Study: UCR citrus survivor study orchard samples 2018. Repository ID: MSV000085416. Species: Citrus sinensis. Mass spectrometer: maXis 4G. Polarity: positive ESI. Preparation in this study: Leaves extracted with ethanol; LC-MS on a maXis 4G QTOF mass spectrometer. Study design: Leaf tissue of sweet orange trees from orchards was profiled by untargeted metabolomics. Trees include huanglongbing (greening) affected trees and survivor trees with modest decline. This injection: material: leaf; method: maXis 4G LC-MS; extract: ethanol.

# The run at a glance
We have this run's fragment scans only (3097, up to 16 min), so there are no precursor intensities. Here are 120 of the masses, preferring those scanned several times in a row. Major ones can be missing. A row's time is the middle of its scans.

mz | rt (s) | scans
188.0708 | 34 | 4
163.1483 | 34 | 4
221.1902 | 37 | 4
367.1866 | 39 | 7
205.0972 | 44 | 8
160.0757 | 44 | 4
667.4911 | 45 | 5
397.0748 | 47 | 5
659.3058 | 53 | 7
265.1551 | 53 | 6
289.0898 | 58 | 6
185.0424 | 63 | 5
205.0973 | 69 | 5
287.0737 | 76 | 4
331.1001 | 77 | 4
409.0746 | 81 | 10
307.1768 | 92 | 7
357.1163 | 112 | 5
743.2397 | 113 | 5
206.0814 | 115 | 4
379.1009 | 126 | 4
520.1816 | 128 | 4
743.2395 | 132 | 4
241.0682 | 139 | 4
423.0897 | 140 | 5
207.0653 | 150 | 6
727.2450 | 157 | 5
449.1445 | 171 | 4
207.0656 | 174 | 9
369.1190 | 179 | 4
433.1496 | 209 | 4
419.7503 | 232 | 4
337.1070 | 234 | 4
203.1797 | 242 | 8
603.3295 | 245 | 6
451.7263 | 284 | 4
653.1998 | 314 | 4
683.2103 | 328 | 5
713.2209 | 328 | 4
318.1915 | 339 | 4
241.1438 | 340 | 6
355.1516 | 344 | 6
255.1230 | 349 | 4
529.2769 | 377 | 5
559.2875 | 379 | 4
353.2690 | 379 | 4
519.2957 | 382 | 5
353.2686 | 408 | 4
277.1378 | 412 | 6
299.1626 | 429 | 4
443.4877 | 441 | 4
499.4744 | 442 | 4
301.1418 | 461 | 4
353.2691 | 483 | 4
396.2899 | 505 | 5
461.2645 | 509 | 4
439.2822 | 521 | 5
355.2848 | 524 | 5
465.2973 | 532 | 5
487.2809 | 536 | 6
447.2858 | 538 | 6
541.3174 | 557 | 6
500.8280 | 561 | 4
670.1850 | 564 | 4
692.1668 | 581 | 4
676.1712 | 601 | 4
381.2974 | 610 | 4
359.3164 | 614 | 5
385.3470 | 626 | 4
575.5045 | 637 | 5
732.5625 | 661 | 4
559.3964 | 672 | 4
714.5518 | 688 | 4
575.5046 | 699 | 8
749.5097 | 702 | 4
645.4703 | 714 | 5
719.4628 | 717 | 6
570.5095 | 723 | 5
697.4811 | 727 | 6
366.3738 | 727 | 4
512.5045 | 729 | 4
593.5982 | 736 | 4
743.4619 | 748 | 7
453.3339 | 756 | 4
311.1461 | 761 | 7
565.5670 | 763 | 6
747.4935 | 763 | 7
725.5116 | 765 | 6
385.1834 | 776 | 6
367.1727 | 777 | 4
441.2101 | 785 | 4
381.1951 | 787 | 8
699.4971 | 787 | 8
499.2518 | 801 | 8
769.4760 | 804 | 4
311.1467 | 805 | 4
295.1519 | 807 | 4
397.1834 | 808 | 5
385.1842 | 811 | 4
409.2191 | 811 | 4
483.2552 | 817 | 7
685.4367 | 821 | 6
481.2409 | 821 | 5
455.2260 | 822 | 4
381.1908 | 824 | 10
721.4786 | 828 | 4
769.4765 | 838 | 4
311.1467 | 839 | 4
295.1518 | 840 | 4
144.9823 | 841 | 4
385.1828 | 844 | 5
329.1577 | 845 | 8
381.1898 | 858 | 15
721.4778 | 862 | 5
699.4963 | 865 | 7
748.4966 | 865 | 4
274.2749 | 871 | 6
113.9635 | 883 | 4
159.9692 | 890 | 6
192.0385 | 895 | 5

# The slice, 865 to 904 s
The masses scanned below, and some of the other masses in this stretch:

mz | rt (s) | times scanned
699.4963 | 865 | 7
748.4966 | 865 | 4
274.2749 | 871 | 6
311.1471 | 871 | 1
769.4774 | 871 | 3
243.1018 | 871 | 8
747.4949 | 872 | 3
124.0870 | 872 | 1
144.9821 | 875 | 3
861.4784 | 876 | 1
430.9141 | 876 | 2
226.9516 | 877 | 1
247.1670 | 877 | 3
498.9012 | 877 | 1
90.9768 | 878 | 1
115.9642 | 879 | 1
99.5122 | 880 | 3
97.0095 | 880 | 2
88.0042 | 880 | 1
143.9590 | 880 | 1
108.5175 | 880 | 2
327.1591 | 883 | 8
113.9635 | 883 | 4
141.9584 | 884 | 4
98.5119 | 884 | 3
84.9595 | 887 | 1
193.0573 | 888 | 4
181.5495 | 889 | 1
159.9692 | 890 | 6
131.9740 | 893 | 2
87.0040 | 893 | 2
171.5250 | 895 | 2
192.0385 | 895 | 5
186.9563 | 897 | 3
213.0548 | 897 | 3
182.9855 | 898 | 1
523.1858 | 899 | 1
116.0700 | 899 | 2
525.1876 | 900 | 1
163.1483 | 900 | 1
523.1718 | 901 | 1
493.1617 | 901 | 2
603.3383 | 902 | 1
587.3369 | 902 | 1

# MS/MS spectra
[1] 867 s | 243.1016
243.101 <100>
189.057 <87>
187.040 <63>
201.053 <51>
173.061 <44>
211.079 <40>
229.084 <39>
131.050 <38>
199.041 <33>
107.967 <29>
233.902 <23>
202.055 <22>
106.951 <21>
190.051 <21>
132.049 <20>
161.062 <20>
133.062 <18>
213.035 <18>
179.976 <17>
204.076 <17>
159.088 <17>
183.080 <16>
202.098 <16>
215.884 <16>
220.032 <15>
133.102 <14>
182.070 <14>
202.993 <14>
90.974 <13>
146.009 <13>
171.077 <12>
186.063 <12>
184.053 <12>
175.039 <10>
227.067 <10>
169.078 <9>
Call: Ion formula C15H15O3+; adduct and structure open.

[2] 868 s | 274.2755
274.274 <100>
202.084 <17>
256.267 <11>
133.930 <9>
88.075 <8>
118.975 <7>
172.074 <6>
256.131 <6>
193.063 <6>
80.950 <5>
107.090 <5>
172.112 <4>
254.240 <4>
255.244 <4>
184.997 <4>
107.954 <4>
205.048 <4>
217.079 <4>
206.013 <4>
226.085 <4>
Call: Ion formula C16H36NO2+; adduct and structure open. A better scan would help confirm this.

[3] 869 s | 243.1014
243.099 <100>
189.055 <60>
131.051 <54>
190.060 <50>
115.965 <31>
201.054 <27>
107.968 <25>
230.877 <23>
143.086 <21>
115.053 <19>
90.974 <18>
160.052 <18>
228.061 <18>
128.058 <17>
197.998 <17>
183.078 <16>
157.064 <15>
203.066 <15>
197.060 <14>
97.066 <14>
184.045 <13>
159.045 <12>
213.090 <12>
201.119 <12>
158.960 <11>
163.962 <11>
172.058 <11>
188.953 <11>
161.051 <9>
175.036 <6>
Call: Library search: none. No formula scored well. Losses from the precursor: CH2O to 213.090, C3H6 to 201.054, C2H6O to 197.060.

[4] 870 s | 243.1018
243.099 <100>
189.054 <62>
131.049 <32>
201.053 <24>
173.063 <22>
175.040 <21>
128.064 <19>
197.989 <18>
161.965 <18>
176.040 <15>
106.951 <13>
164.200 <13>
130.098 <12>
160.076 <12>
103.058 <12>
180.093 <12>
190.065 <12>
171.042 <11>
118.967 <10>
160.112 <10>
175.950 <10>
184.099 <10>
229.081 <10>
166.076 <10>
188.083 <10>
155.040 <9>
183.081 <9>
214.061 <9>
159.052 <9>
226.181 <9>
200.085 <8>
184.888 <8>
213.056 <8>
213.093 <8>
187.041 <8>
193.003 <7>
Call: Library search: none. No formula scored well. Losses from the precursor: C2H4O2 to 183.081, C5H8 to 175.040.

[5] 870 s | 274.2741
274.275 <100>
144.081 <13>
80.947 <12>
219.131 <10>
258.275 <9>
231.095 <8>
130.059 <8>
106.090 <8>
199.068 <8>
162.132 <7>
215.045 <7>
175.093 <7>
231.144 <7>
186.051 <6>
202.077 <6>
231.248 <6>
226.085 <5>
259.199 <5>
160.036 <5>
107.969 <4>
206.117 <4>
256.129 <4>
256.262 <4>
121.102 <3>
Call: Ion formula C16H36NO2+; adduct and structure open.

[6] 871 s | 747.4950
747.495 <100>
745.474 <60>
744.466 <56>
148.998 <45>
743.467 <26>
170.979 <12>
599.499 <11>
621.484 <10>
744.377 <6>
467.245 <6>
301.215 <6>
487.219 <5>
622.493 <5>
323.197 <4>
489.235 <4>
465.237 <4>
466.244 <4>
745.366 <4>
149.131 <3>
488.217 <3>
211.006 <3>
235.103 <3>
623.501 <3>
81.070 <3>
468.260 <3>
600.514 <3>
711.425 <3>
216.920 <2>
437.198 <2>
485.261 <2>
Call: Ion formula C41H73NaO8P+; adduct and structure open.

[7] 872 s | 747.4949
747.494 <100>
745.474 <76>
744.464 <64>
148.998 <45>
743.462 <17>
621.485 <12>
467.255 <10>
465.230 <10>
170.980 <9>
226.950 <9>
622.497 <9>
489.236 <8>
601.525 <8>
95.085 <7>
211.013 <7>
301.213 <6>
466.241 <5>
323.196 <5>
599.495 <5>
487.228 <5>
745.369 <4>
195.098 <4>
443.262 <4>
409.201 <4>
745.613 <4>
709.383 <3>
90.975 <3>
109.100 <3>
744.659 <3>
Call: Ion formula C41H73NaO8P+; adduct and structure open. A better scan would help confirm this.

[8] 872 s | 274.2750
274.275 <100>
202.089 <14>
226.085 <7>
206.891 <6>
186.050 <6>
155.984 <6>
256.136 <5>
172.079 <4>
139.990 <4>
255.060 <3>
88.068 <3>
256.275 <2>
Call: Ion formula C16H36NO2+; adduct and structure open. A better scan would help confirm this.

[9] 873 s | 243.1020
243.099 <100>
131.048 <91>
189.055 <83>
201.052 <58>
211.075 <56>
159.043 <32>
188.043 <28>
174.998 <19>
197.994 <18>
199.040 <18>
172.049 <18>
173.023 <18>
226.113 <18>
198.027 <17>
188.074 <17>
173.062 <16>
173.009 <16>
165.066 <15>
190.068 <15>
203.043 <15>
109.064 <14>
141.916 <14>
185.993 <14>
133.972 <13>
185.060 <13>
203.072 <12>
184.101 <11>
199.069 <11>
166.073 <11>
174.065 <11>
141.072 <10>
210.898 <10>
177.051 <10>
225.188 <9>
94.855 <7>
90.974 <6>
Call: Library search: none. No formula scored well. Losses from the precursor: CH4O to 211.075.

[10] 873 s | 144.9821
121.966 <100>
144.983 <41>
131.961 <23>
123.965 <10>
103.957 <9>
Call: Reads as inorganic or metal-containing ion.

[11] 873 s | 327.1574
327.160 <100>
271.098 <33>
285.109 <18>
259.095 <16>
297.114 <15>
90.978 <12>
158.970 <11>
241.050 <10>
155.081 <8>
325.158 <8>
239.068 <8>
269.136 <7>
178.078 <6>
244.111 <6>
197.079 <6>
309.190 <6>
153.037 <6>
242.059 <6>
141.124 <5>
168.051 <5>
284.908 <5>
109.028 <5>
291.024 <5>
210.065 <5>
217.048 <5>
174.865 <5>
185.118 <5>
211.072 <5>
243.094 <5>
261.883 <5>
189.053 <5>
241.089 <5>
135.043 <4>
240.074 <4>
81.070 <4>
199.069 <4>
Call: Ion formula C20H23O4+; adduct and structure open. A better scan would help confirm this.

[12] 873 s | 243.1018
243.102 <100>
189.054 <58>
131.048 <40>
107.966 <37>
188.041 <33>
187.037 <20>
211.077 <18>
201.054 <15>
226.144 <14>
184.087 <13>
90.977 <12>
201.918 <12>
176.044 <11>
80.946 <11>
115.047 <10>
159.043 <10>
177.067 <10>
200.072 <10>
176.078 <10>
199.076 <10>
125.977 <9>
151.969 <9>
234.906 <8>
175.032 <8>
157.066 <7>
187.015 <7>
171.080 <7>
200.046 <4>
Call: Ion formula probably C15H15O3+.

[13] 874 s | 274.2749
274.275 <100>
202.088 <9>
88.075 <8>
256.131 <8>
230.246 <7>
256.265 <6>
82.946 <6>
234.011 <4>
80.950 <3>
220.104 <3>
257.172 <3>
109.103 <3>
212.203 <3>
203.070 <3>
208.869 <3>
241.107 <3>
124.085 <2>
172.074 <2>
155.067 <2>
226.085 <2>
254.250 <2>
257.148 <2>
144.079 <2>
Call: Ion formula C16H36NO2+; adduct and structure open. A better scan would help confirm this.

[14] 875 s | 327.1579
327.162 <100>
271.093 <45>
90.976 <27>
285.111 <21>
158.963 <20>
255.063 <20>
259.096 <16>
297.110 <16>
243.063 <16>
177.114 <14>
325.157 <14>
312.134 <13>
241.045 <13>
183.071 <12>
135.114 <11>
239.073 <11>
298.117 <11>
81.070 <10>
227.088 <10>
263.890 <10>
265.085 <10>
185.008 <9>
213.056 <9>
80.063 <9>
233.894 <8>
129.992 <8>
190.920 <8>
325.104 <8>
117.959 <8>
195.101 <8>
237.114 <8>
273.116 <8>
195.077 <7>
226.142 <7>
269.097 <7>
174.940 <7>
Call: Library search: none. No formula scored well. Losses from the precursor: C3H6 to 285.111. Fragments with one fitting formula: 81.070 C6H9+.

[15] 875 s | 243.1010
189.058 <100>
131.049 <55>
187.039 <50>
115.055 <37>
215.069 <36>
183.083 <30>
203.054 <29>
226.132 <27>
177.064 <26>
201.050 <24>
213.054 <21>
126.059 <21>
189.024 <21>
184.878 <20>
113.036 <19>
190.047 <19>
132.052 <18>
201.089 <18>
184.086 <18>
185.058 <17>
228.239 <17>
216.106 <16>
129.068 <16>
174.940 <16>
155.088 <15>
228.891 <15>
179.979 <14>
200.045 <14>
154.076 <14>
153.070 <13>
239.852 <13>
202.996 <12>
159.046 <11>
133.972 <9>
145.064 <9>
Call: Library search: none. No formula scored well. Losses from the precursor: C2H4 to 215.069, C4H8 to 187.039. Fragments with one fitting formula: 153.070 C12H9+, 115.055 C9H7+.

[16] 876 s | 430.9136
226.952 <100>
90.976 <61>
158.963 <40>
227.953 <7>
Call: Reads as salt cluster ion.

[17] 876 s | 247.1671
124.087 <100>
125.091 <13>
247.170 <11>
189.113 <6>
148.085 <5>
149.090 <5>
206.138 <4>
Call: Ion formula probably C12H19N6+. A better scan would help confirm this.
Peak assignments: 189.113: C10H13N4+ (loss of C2H6N2); 124.087: C6H10N3+

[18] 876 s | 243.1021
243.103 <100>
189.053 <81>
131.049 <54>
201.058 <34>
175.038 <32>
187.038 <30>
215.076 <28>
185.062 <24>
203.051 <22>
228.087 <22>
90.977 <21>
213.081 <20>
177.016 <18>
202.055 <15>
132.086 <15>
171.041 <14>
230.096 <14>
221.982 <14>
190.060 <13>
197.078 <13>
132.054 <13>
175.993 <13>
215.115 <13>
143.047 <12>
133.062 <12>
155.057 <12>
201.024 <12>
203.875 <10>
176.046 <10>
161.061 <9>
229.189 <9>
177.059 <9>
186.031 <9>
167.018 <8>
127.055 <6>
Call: Ion formula probably C15H15O3+.

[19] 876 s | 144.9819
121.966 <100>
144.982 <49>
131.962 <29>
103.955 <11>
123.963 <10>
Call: Reads as inorganic or metal-containing ion.

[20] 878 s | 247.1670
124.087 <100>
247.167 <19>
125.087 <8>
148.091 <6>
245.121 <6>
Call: Ion formula C12H19N6+; adduct and structure open. A better scan would help confirm this.
Peak assignments: 247.167: C12H19N6+ precursor; 124.087: C6H10N3+

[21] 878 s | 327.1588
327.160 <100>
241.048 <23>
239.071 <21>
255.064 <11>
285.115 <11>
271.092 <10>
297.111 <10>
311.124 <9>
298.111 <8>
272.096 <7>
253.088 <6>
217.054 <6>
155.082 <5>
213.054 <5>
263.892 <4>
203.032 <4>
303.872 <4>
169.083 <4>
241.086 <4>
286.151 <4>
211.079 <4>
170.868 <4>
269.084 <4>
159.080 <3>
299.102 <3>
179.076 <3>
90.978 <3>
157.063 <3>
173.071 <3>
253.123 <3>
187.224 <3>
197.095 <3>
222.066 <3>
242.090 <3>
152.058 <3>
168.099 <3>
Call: Ion C20H23O4+, likely [M+H]+ of C20H22O4; structure open.

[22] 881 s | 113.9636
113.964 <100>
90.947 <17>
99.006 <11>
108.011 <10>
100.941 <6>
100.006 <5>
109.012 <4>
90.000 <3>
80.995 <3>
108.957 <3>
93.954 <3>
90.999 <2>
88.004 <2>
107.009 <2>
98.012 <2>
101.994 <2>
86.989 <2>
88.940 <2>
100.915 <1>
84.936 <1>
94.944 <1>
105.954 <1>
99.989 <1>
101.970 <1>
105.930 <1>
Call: Likely iron adduct ion: FeC2H4NO+. A better scan would help confirm this.

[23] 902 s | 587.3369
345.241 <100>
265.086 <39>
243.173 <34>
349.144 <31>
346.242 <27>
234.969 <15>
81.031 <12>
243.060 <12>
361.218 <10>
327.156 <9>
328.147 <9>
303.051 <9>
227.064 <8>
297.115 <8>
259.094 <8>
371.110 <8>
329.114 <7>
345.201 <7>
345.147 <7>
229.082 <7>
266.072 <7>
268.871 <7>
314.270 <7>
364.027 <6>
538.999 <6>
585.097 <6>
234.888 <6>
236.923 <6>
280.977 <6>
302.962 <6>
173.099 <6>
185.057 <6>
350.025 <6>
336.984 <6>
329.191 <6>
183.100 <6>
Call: Ion C35H48NaO6+, likely [M+Na]+ of C35H48O6; structure open. A better scan would help confirm this.
Peak assignments: 349.144: C22H21O4+; 345.147: C21H22NaO3+; 329.191: C24H25O+; 329.114: C20H18NaO3+; 327.156: C18H24NaO4+; 265.086: C17H13O3+; 259.094: C13H16NaO4+; 243.173: C15H24NaO+; 185.057: C10H10NaO2+; 183.100: C8H16NaO3+; 81.031: C3H6NaO+

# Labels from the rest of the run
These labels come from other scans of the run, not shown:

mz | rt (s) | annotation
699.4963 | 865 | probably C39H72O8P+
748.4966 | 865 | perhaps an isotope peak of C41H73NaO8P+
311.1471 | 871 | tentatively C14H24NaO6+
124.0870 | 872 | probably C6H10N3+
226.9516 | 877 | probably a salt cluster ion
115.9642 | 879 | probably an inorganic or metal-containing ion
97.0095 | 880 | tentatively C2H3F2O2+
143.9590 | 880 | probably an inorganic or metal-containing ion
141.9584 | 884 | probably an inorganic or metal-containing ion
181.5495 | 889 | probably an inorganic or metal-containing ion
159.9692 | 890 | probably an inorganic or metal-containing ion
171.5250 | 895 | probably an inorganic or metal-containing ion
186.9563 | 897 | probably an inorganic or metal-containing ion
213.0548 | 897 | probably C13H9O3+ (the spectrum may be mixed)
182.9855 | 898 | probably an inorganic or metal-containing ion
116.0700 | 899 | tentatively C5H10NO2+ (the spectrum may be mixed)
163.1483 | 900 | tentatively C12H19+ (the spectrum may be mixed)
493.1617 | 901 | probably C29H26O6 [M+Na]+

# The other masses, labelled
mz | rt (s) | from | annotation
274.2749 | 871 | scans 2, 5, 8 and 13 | probably C16H36NO2+
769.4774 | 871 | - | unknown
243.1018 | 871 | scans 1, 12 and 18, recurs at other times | probably C15H15O3+ (perhaps background, or a peak's tail)
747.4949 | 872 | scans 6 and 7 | probably C41H73NaO8P+
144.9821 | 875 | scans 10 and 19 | probably an inorganic or metal-containing ion
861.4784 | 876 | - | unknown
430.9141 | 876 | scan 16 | probably a salt cluster ion
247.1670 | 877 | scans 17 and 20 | tentatively C12H19N6+
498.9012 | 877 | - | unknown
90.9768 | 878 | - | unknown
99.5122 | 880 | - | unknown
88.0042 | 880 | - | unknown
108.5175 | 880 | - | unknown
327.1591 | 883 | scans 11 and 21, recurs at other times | probably C20H22O4 [M+H]+ (perhaps background, or a peak's tail)
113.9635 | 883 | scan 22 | probably an iron adduct ion
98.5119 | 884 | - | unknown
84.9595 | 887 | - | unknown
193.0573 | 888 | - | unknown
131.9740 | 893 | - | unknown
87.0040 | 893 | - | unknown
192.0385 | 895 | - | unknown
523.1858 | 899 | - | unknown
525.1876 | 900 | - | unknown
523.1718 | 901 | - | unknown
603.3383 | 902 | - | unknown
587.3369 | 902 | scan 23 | probably C35H48O6 [M+Na]+